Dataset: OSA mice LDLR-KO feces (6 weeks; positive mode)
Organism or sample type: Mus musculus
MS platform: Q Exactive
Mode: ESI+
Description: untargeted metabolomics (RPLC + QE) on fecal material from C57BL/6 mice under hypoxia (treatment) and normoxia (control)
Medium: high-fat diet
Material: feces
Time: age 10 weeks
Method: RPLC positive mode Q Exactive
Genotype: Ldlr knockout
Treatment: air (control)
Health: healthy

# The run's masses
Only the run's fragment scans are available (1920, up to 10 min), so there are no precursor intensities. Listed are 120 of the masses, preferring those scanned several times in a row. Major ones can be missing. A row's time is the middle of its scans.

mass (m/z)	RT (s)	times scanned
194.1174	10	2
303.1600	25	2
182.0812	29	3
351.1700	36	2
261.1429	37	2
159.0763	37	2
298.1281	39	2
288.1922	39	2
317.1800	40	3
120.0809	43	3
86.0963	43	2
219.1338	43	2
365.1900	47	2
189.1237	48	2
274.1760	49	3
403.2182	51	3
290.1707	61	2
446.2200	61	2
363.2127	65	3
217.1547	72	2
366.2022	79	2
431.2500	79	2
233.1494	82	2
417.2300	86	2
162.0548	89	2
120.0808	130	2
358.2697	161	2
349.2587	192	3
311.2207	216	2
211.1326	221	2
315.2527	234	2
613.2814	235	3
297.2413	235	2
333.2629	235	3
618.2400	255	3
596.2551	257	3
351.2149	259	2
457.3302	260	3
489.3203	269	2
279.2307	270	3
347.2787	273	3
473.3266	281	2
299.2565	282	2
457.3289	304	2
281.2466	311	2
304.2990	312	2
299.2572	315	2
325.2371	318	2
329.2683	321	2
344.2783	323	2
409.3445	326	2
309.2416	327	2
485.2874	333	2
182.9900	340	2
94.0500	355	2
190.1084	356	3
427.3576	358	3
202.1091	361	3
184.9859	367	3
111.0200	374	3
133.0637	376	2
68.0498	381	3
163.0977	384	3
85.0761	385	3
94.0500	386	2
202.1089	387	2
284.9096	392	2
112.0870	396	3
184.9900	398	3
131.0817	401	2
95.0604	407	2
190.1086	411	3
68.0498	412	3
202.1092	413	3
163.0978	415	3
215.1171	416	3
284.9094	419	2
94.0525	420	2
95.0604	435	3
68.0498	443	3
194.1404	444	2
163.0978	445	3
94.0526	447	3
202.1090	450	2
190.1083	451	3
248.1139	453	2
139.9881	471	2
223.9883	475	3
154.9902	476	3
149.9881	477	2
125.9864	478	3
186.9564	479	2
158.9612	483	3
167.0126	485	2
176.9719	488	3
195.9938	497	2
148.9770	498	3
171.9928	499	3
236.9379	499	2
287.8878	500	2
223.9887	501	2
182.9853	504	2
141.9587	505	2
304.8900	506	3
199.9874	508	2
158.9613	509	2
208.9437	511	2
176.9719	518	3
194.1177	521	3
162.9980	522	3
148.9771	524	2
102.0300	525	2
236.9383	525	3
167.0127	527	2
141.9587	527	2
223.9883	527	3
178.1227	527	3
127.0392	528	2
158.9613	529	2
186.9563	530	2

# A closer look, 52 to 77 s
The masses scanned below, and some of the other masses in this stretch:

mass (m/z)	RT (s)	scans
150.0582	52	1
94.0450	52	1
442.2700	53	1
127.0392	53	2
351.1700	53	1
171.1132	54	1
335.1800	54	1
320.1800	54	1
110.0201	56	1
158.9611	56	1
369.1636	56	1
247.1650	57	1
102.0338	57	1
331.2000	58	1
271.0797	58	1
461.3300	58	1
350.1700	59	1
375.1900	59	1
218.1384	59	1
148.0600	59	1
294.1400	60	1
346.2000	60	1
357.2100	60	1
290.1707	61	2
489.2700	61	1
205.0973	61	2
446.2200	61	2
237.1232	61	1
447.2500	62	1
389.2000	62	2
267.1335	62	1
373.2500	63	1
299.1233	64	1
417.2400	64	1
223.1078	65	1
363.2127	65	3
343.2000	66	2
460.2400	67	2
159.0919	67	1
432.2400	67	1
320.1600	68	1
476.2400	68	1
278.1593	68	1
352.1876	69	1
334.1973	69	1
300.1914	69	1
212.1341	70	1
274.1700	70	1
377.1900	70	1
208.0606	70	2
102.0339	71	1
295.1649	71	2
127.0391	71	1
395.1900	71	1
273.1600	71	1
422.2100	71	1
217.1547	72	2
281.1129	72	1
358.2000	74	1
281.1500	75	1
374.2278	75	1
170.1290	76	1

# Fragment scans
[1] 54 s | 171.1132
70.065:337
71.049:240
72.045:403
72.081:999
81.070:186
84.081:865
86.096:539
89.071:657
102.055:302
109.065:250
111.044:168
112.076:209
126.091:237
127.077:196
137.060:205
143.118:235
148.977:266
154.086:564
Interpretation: Likely formula C8H14N2O2 ([M+H]+, ion C8H15N2O2+).
Ranked candidates for C8H14N2O2 [M+H]+:
  2-methyl-5-propan-2-yl-2,5-dihydropyrazine-3,6-diol, CC1N=C(O)C(C(C)C)N=C1O, p=11%
  none of these, p=89%
Fragment ions:
  154.086 = C8H12NO2+
  143.118 = C7H15N2O+
  126.091 = C7H12NO+
  112.076 = C6H10NO+
  111.044 = C6H7O2+
  109.065 = C7H9O+
  102.055 = C4H8NO2+
  89.071 = C3H9N2O+
  86.096 = C5H12N+
  84.081 = C5H10N+
  81.070 = C6H9+
  72.081 = C4H10N+
  72.045 = C3H6NO+
  71.049 = C4H7O+
  70.065 = C4H8N+

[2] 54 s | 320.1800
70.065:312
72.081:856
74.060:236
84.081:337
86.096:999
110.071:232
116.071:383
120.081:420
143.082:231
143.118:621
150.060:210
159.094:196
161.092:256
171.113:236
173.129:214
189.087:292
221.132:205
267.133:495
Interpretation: Likely formula C13H25N3O6 ([M+H]+, ion C13H26N3O6+). This scan alone may not settle the call.
Ranked candidates for C13H25N3O6 [M+H]+:
  Thr-Ser-Ile, CCC(C)C(NC(=O)C(CO)NC(=O)C(N)C(C)O)C(=O)O, p=5%
  Thr-Ser-Leu, CC(C)CC(NC(=O)C(CO)NC(=O)C(N)C(C)O)C(=O)O, p=5%
  none of these, p=90%
Fragment ions:
  267.133 = C13H19N2O4+
  189.087 = C7H13N2O4+
  173.129 = C8H17N2O2+
  171.113 = C8H15N2O2+
  161.092 = C6H13N2O3+
  143.118 = C7H15N2O+
  143.082 = C6H11N2O2+
  120.081 = C8H10N+
  116.071 = C5H10NO2+
  110.071 = C5H8N3+
  86.096 = C5H12N+
  84.081 = C5H10N+
  74.060 = C3H8NO+
  72.081 = C4H10N+
  70.065 = C4H8N+

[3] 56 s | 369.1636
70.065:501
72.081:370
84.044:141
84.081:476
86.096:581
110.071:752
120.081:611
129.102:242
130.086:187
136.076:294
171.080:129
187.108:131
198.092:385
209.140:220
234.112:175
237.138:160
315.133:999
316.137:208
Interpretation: Ion formula probably C17H25N2O7+. The call may need more than this one scan.
Fragment ions:
  315.133 = C17H19N2O4+
  237.138 = C16H17N2+
  234.112 = C13H16NO3+
  198.092 = C13H12NO+
  187.108 = C8H15N2O3+
  171.080 = C12H11O+
  136.076 = C8H10NO+
  130.086 = C6H12NO2+
  129.102 = C6H13N2O+
  120.081 = C8H10N+
  86.096 = C5H12N+
  84.081 = C5H10N+
  84.044 = C4H6NO+
  72.081 = C4H10N+
  70.065 = C4H8N+

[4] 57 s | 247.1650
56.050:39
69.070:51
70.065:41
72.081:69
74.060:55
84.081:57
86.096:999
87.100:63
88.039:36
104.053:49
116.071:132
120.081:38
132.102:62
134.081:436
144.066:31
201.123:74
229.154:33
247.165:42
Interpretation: Likely formula C11H22N2O4 ([M+H]+, ion C11H23N2O4+). Likely class: Carboxylic acids and derivatives.
Fragment ions:
  247.165 = precursor
  201.123 = C9H17N2O3+
  134.081 = C5H12NO3+
  132.102 = C6H14NO2+
  116.071 = C5H10NO2+
  86.096 = C5H12N+
  84.081 = C5H10N+
  74.060 = C3H8NO+
  72.081 = C4H10N+
  70.065 = C4H8N+
  69.070 = C5H9+

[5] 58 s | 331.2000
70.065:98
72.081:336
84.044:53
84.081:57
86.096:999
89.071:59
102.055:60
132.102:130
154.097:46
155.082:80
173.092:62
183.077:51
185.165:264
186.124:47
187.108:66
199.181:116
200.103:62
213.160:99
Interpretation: Likely formula C14H26N4O5 ([M+H]+, ion C14H27N4O5+).
Ranked candidates for C14H26N4O5 [M+H]+:
  Gln-Ala-Ile, CCC(C)C(NC(=O)C(C)NC(=O)C(N)CCC(N)=O)C(=O)O, p=6%
  Gln-Ala-Leu, CC(C)CC(NC(=O)C(C)NC(=O)C(N)CCC(N)=O)C(=O)O, p=5%
  none of these, p=89%
Fragment ions:
  213.160 = C11H21N2O2+
  200.103 = C8H14N3O3+
  199.181 = C11H23N2O+
  187.108 = C8H15N2O3+
  186.124 = C8H16N3O2+
  185.165 = C10H21N2O+
  183.077 = C8H11N2O3+
  173.092 = C7H13N2O3+
  155.082 = C7H11N2O2+
  154.097 = C7H12N3O+
  132.102 = C6H14NO2+
  102.055 = C4H8NO2+
  89.071 = C3H9N2O+
  86.096 = C5H12N+
  84.081 = C5H10N+
  84.044 = C4H6NO+
  72.081 = C4H10N+
  70.065 = C4H8N+

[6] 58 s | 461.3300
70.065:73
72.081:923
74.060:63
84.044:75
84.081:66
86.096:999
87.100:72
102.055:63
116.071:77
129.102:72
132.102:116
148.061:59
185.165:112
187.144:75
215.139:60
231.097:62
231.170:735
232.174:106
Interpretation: Ion formula C22H45N4O6+; adduct and structure open. Likely class: Carboxylic acids and derivatives.
Fragment ions:
  231.170 = C11H23N2O3+
  231.097 = C9H15N2O5+
  215.139 = C10H19N2O3+
  187.144 = C9H19N2O2+
  185.165 = C10H21N2O+
  148.061 = C5H10NO4+
  132.102 = C6H14NO2+
  129.102 = C6H13N2O+
  116.071 = C5H10NO2+
  102.055 = C4H8NO2+
  86.096 = C5H12N+
  84.081 = C5H10N+
  84.044 = C4H6NO+
  74.060 = C3H8NO+
  72.081 = C4H10N+
  70.065 = C4H8N+

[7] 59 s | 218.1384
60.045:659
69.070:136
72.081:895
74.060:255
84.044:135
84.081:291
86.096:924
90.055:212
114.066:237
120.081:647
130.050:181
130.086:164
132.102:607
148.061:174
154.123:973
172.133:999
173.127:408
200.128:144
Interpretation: Ion formula C10H20NO4+; adduct and structure open. Likely class: Carboxylic acids and derivatives.
Fragment ions:
  200.128 = C10H18NO3+
  172.133 = C9H18NO2+
  154.123 = C9H16NO+
  148.061 = C5H10NO4+
  132.102 = C6H14NO2+
  130.086 = C6H12NO2+
  130.050 = C5H8NO3+
  120.081 = C8H10N+
  90.055 = C3H8NO2+
  86.096 = C5H12N+
  84.081 = C5H10N+
  84.044 = C4H6NO+
  74.060 = C3H8NO+
  72.081 = C4H10N+
  69.070 = C5H9+
  60.045 = C2H6NO+

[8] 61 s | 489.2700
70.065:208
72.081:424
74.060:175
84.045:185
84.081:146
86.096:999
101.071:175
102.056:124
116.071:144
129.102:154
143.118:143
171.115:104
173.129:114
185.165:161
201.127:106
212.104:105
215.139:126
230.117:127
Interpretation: By mass alone: 116.071 C5H10NO2+, 102.056 C4H8NO2+, 101.071 C4H9N2O+, 86.096 C5H12N+, 84.081 C5H10N+, 84.045 C4H6NO+, 74.060 C3H8NO+, 72.081 C4H10N+, 70.065 C4H8N+. Formula: undetermined. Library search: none.

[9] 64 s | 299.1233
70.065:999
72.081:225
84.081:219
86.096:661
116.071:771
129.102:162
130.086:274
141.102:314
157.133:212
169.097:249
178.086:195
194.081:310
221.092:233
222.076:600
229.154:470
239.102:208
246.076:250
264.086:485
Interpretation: Ion formula probably C13H19N2O6+.
Ranked candidates for C13H15NO6 [M+NH4]+:
  O=C(O)CCc1cc(O)c2n(c1=O)C(C(=O)O)CCC2, p=16%
  none of these, p=84%
Fragment ions:
  264.086 = C13H14NO5+
  246.076 = C13H12NO4+
  239.102 = C11H15N2O4+
  222.076 = C11H12NO4+
  221.092 = C11H13N2O3+
  194.081 = C10H12NO3+
  178.086 = C10H12NO2+
  169.097 = C8H13N2O2+
  141.102 = C7H13N2O+
  130.086 = C6H12NO2+
  129.102 = C6H13N2O+
  116.071 = C5H10NO2+
  86.096 = C5H12N+
  84.081 = C5H10N+
  72.081 = C4H10N+
  70.065 = C4H8N+

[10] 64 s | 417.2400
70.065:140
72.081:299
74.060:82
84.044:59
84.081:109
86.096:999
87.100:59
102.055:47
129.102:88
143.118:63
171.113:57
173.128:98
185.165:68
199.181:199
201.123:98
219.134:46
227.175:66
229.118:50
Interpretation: By mass alone: 86.096 C5H12N+, 84.081 C5H10N+, 84.044 C4H6NO+, 74.060 C3H8NO+, 72.081 C4H10N+, 70.065 C4H8N+. Tentative formulas, best first: C23H33N2O5+, score 0.08. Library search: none.

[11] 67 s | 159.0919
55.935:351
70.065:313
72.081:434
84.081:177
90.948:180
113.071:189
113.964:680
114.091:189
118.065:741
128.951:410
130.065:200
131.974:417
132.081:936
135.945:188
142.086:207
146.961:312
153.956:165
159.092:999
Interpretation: Ion formula C10H11N2+; adduct and structure open. Much of the strong signal is not assigned to this ion.

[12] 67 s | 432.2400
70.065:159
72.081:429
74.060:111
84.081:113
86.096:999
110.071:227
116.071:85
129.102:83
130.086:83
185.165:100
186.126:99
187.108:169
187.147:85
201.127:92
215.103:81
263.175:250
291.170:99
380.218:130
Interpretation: By mass alone: 116.071 C5H10NO2+, 86.096 C5H12N+, 84.081 C5H10N+, 74.060 C3H8NO+, 72.081 C4H10N+, 70.065 C4H8N+. Formula: undetermined. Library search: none.

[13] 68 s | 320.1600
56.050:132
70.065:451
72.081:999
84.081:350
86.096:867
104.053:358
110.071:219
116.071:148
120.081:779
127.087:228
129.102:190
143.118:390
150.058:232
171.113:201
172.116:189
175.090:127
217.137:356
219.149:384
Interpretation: Likely formula C13H25N3O4S ([M+H]+, ion C13H26N3O4S+).
Ranked candidates for C13H25N3O4S [M+H]+:
  Val-Ala-Met, CSCCC(NC(=O)C(C)NC(=O)C(N)C(C)C)C(=O)O, p=28%
  none of these, p=72%
Fragment ions:
  219.149 = C13H19N2O+
  217.137 = C10H21N2OS+
  175.090 = C7H15N2OS+
  172.116 = C9H18NS+
  171.113 = C8H15N2O2+
  150.058 = C5H12NO2S+
  143.118 = C7H15N2O+
  129.102 = C6H13N2O+
  127.087 = C6H11N2O+
  120.081 = C8H10N+
  116.071 = C5H10NO2+
  110.071 = C5H8N3+
  104.053 = C4H10NS+
  86.096 = C5H12N+
  84.081 = C5H10N+
  72.081 = C4H10N+
  70.065 = C4H8N+
  56.050 = C3H6N+

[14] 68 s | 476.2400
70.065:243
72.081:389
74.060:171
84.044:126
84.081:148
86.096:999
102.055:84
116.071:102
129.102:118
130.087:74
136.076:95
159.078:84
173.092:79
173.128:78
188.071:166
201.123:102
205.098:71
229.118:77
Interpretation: Ion formula probably C19H34N5O9+.
Fragment ions:
  229.118 = C10H17N2O4+
  205.098 = C11H13N2O2+
  201.123 = C9H17N2O3+
  188.071 = C11H10NO2+
  173.128 = C8H17N2O2+
  173.092 = C7H13N2O3+
  136.076 = C8H10NO+
  130.087 = C6H12NO2+
  129.102 = C6H13N2O+
  116.071 = C5H10NO2+
  102.055 = C4H8NO2+
  86.096 = C5H12N+
  84.081 = C5H10N+
  84.044 = C4H6NO+
  74.060 = C3H8NO+
  72.081 = C4H10N+
  70.065 = C4H8N+

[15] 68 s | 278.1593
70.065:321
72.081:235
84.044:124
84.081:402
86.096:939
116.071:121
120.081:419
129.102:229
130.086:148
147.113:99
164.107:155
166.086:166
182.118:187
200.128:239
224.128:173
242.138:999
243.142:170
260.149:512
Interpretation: Losses from the precursor: H2O to 260.149, 2 H2O to 242.138, 3 H2O to 224.128. Tentative formulas, best first: C12H24NO6+, score 0.90. Top candidate: [M+H]+ of C12H23NO6. If C12H24NO6+: assigned product ions: 260.149 C12H22NO5+, 242.138 C12H20NO4+, 224.128 C12H18NO3+, 200.128 C10H18NO3+, 182.118 C10H16NO2+, 166.086 C9H12NO2+, 164.107 C10H14NO+, 130.086 C6H12NO2+, 120.081 C8H10N+, 116.071 C5H10NO2+, 86.096 C5H12N+, 84.081 C5H10N+, 84.044 C4H6NO+, 72.081 C4H10N+, 70.065 C4H8N+. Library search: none.

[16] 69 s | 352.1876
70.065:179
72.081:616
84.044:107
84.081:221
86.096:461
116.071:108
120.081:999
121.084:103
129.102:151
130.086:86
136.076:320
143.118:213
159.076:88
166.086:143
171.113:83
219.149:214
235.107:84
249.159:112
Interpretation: Likely formula C17H25N3O5 ([M+H]+, ion C17H26N3O5+). This scan alone may not settle the call.
Fragment ions:
  249.159 = C14H21N2O2+
  235.107 = C12H15N2O3+
  219.149 = C13H19N2O+
  171.113 = C8H15N2O2+
  166.086 = C9H12NO2+
  159.076 = C6H11N2O3+
  143.118 = C7H15N2O+
  136.076 = C8H10NO+
  130.086 = C6H12NO2+
  129.102 = C6H13N2O+
  120.081 = C8H10N+
  116.071 = C5H10NO2+
  86.096 = C5H12N+
  84.081 = C5H10N+
  84.044 = C4H6NO+
  72.081 = C4H10N+
  70.065 = C4H8N+

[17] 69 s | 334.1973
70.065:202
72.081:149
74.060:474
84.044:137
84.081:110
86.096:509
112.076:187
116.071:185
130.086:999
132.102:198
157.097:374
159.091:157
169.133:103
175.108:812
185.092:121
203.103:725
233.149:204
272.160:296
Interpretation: Tentatively Thr-Thr-Leu, CC(C)CC(NC(=O)C(NC(=O)C(N)C(C)O)C(C)O)C(=O)O or a related isomer (C14H27N3O6, [M+H]+). This scan alone may not settle the call.
Ranked candidates for C14H27N3O6 [M+H]+:
  Thr-Thr-Leu, CC(C)CC(NC(=O)C(NC(=O)C(N)C(C)O)C(C)O)C(=O)O, p=17%
  Thr-Thr-Ile, CCC(C)C(NC(=O)C(NC(=O)C(N)C(C)O)C(C)O)C(=O)O, p=6%
  none of these, p=77%
Fragment ions:
  272.160 = C12H22N3O4+
  233.149 = C10H21N2O4+
  203.103 = C8H15N2O4+
  185.092 = C8H13N2O3+
  175.108 = C7H15N2O3+
  169.133 = C9H17N2O+
  159.091 = C10H11N2+
  157.097 = C7H13N2O2+
  132.102 = C6H14NO2+
  130.086 = C6H12NO2+
  116.071 = C5H10NO2+
  112.076 = C6H10NO+
  86.096 = C5H12N+
  84.081 = C5H10N+
  84.044 = C4H6NO+
  74.060 = C3H8NO+
  72.081 = C4H10N+
  70.065 = C4H8N+

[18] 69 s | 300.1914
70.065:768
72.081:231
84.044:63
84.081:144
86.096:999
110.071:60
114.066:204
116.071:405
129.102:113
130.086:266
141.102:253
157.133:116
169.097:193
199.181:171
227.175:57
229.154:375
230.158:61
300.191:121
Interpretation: Likely formula C14H25N3O4 ([M+H]+, ion C14H26N3O4+).
Ranked candidates for C14H25N3O4 [M+H]+:
  Ala-Ile-Pro, CCC(C)C(NC(=O)C(C)N)C(=O)N1CCCC1C(=O)O, p=14%
  none of these, p=86%
Fragment ions:
  300.191 = precursor
  229.154 = C11H21N2O3+
  227.175 = C12H23N2O2+
  199.181 = C11H23N2O+
  169.097 = C8H13N2O2+
  157.133 = C8H17N2O+
  141.102 = C7H13N2O+
  130.086 = C6H12NO2+
  129.102 = C6H13N2O+
  116.071 = C5H10NO2+
  114.066 = C4H8N3O+
  110.071 = C5H8N3+
  86.096 = C5H12N+
  84.081 = C5H10N+
  84.044 = C4H6NO+
  72.081 = C4H10N+
  70.065 = C4H8N+

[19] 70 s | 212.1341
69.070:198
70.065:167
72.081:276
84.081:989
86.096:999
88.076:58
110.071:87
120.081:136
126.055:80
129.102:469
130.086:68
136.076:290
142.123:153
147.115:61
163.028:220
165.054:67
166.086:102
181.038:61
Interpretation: Formula: undetermined. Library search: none.

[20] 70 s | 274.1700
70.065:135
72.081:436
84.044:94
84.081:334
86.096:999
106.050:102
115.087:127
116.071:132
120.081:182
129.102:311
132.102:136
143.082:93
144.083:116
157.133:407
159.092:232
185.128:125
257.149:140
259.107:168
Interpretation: By mass alone: 115.087 C5H11N2O+, 86.096 C5H12N+, 84.081 C5H10N+, 84.044 C4H6NO+, 72.081 C4H10N+, 70.065 C4H8N+. Formula: undetermined. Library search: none.

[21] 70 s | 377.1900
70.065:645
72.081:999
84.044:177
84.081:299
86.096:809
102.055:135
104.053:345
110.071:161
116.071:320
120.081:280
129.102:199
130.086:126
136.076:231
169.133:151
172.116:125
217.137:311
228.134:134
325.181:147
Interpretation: Ion formula probably C16H29N2O8+. The call may need more than this one scan.
Fragment ions:
  169.133 = C9H17N2O+
  136.076 = C8H10NO+
  130.086 = C6H12NO2+
  129.102 = C6H13N2O+
  120.081 = C8H10N+
  116.071 = C5H10NO2+
  102.055 = C4H8NO2+
  86.096 = C5H12N+
  84.081 = C5H10N+
  84.044 = C4H6NO+
  72.081 = C4H10N+
  70.065 = C4H8N+

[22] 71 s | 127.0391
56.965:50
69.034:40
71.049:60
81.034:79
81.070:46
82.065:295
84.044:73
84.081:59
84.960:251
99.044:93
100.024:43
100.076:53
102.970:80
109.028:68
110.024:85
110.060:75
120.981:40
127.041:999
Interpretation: Losses from the precursor: H2O to 109.028, CO to 99.044, CH2O2 to 81.034. Formula: undetermined. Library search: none.

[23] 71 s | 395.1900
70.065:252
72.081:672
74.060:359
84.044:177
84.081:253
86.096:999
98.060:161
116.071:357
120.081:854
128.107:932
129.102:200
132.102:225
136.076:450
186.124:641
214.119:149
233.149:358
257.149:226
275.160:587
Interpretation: Ion formula probably C18H27N4O6+. This scan alone may not settle the call.
Fragment ions:
  275.160 = C12H23N2O5+
  257.149 = C12H21N2O4+
  233.149 = C10H21N2O4+
  214.119 = C9H16N3O3+
  186.124 = C8H16N3O2+
  136.076 = C8H10NO+
  132.102 = C6H14NO2+
  129.102 = C6H13N2O+
  128.107 = C7H14NO+
  120.081 = C8H10N+
  116.071 = C5H10NO2+
  98.060 = C5H8NO+
  86.096 = C5H12N+
  84.081 = C5H10N+
  84.044 = C4H6NO+
  74.060 = C3H8NO+
  72.081 = C4H10N+
  70.065 = C4H8N+

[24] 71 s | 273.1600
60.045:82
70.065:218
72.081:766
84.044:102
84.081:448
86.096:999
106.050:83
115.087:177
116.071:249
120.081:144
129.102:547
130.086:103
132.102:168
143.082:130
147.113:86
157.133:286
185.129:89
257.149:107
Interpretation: Ion formula probably C16H21N2O2+. The call may need more than this one scan.
Fragment ions:
  185.129 = C9H17N2O2+
  157.133 = C8H17N2O+
  147.113 = C6H15N2O2+
  143.082 = C6H11N2O2+
  132.102 = C6H14NO2+
  130.086 = C6H12NO2+
  129.102 = C6H13N2O+
  120.081 = C8H10N+
  116.071 = C5H10NO2+
  115.087 = C5H11N2O+
  86.096 = C5H12N+
  84.081 = C5H10N+
  84.044 = C4H6NO+
  72.081 = C4H10N+
  70.065 = C4H8N+
  60.045 = C2H6NO+

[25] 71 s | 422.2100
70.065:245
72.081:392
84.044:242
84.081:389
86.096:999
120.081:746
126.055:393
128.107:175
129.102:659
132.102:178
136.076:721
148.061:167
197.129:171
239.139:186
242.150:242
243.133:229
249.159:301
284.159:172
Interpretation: Losses from the precursor: C6H12O6 to 242.150. By mass alone: 120.081 C8H10N+, 86.096 C5H12N+, 84.081 C5H10N+, 84.044 C4H6NO+, 72.081 C4H10N+, 70.065 C4H8N+. Tentative formulas, best first: C21H32N3O4S+, score 0.14. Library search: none.

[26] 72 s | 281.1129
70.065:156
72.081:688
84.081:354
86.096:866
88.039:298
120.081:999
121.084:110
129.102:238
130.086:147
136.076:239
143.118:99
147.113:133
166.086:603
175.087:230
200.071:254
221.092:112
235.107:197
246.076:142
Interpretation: [M+H]+ of C13H16N2O5; probably Asp-Phe, NC(CC(=O)O)C(=O)NC(Cc1ccccc1)C(=O)O or a near isomer. Likely class: Carboxylic acids and derivatives.
Fragment ions:
  246.076 = C13H12NO4+
  235.107 = C12H15N2O3+
  221.092 = C11H13N2O3+
  200.071 = C12H10NO2+
  175.087 = C10H11N2O+
  166.086 = C9H12NO2+
  136.076 = C8H10NO+
  130.086 = C6H12NO2+
  129.102 = C6H13N2O+
  120.081 = C8H10N+
  88.039 = C3H6NO2+
  86.096 = C5H12N+
  84.081 = C5H10N+
  72.081 = C4H10N+
  70.065 = C4H8N+

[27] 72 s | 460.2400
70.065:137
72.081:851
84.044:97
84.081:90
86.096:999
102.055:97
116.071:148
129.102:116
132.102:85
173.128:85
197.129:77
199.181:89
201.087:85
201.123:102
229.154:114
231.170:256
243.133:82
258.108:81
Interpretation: Likely formula C19H33N5O8 ([M+H]+, ion C19H34N5O8+). This scan alone may not settle the call.
Fragment ions:
  258.108 = C10H16N3O5+
  243.133 = C11H19N2O4+
  231.170 = C11H23N2O3+
  229.154 = C11H21N2O3+
  201.123 = C9H17N2O3+
  201.087 = C8H13N2O4+
  199.181 = C11H23N2O+
  197.129 = C10H17N2O2+
  173.128 = C8H17N2O2+
  132.102 = C6H14NO2+
  129.102 = C6H13N2O+
  116.071 = C5H10NO2+
  102.055 = C4H8NO2+
  86.096 = C5H12N+
  84.081 = C5H10N+
  84.044 = C4H6NO+
  72.081 = C4H10N+
  70.065 = C4H8N+

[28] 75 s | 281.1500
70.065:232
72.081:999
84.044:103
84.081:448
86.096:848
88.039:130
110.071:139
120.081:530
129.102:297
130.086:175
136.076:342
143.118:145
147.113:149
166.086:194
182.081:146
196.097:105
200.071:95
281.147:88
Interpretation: [M+H]+ of C14H20N2O4; probably Val-Tyr, CC(C)C(N)C(=O)NC(Cc1ccc(O)cc1)C(=O)O or a near isomer. Likely class: Carboxylic acids and derivatives.
Ranked candidates for C14H20N2O4 [M+H]+:
  Val-Tyr, CC(C)C(N)C(=O)NC(Cc1ccc(O)cc1)C(=O)O, p=43%
  none of these, p=57%
Fragment ions:
  281.147 = precursor
  200.071 = C12H10NO2+
  196.097 = C10H14NO3+
  182.081 = C9H12NO3+
  166.086 = C9H12NO2+
  147.113 = C6H15N2O2+
  143.118 = C7H15N2O+
  136.076 = C8H10NO+
  130.086 = C6H12NO2+
  129.102 = C6H13N2O+
  120.081 = C8H10N+
  88.039 = C3H6NO2+
  86.096 = C5H12N+
  84.081 = C5H10N+
  84.044 = C4H6NO+
  72.081 = C4H10N+
  70.065 = C4H8N+

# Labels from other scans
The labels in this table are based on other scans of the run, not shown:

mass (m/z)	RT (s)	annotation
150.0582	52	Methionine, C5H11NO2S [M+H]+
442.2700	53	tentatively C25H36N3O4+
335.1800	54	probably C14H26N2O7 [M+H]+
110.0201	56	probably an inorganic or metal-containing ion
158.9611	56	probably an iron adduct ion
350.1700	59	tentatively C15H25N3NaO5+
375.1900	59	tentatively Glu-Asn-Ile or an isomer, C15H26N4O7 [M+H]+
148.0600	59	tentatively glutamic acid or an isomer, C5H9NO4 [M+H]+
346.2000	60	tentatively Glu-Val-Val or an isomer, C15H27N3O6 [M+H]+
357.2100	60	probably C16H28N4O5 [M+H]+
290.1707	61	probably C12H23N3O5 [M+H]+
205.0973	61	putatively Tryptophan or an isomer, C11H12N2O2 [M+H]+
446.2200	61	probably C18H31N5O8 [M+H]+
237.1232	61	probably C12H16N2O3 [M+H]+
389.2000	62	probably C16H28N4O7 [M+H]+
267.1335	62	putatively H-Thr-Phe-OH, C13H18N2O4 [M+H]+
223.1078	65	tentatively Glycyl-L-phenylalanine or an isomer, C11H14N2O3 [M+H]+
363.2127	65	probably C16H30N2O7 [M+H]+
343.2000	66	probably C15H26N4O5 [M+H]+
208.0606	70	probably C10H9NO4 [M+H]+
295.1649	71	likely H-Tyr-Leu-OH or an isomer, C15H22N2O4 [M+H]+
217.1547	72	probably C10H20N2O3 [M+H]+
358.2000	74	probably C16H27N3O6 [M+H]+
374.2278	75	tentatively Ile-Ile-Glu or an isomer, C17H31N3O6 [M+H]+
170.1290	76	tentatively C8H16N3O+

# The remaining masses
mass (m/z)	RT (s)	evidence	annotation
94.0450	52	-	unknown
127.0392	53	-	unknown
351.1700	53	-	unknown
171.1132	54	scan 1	probably C8H14N2O2 [M+H]+
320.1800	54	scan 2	probably C13H25N3O6 [M+H]+
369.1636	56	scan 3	tentatively C17H25N2O7+
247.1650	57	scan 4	probably C11H22N2O4 [M+H]+
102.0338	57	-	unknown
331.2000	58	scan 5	probably C14H26N4O5 [M+H]+
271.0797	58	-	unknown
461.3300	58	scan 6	C22H45N4O6+
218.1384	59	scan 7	C10H20NO4+
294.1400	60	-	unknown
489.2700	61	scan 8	unknown
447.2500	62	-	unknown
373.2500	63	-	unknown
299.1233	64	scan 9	tentatively C13H19N2O6+
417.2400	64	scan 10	unknown
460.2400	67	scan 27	probably C19H33N5O8 [M+H]+
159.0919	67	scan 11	probably C10H11N2+ (the spectrum may be mixed)
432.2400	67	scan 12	unknown
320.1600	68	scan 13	probably C13H25N3O4S [M+H]+
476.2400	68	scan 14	tentatively C19H34N5O9+
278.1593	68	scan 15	unknown
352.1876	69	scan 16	probably C17H25N3O5 [M+H]+
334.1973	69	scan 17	tentatively Thr-Thr-Leu or an isomer, C14H27N3O6 [M+H]+
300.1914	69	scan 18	probably C14H25N3O4 [M+H]+
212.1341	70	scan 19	unknown
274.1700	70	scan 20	unknown
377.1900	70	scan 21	tentatively C16H29N2O8+
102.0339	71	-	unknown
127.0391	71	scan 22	unknown
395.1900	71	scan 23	tentatively C18H27N4O6+
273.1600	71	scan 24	tentatively C16H21N2O2+
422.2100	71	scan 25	unknown
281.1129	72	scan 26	likely Asp-Phe or an isomer, C13H16N2O5 [M+H]+
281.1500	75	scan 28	likely Val-Tyr or an isomer, C14H20N2O4 [M+H]+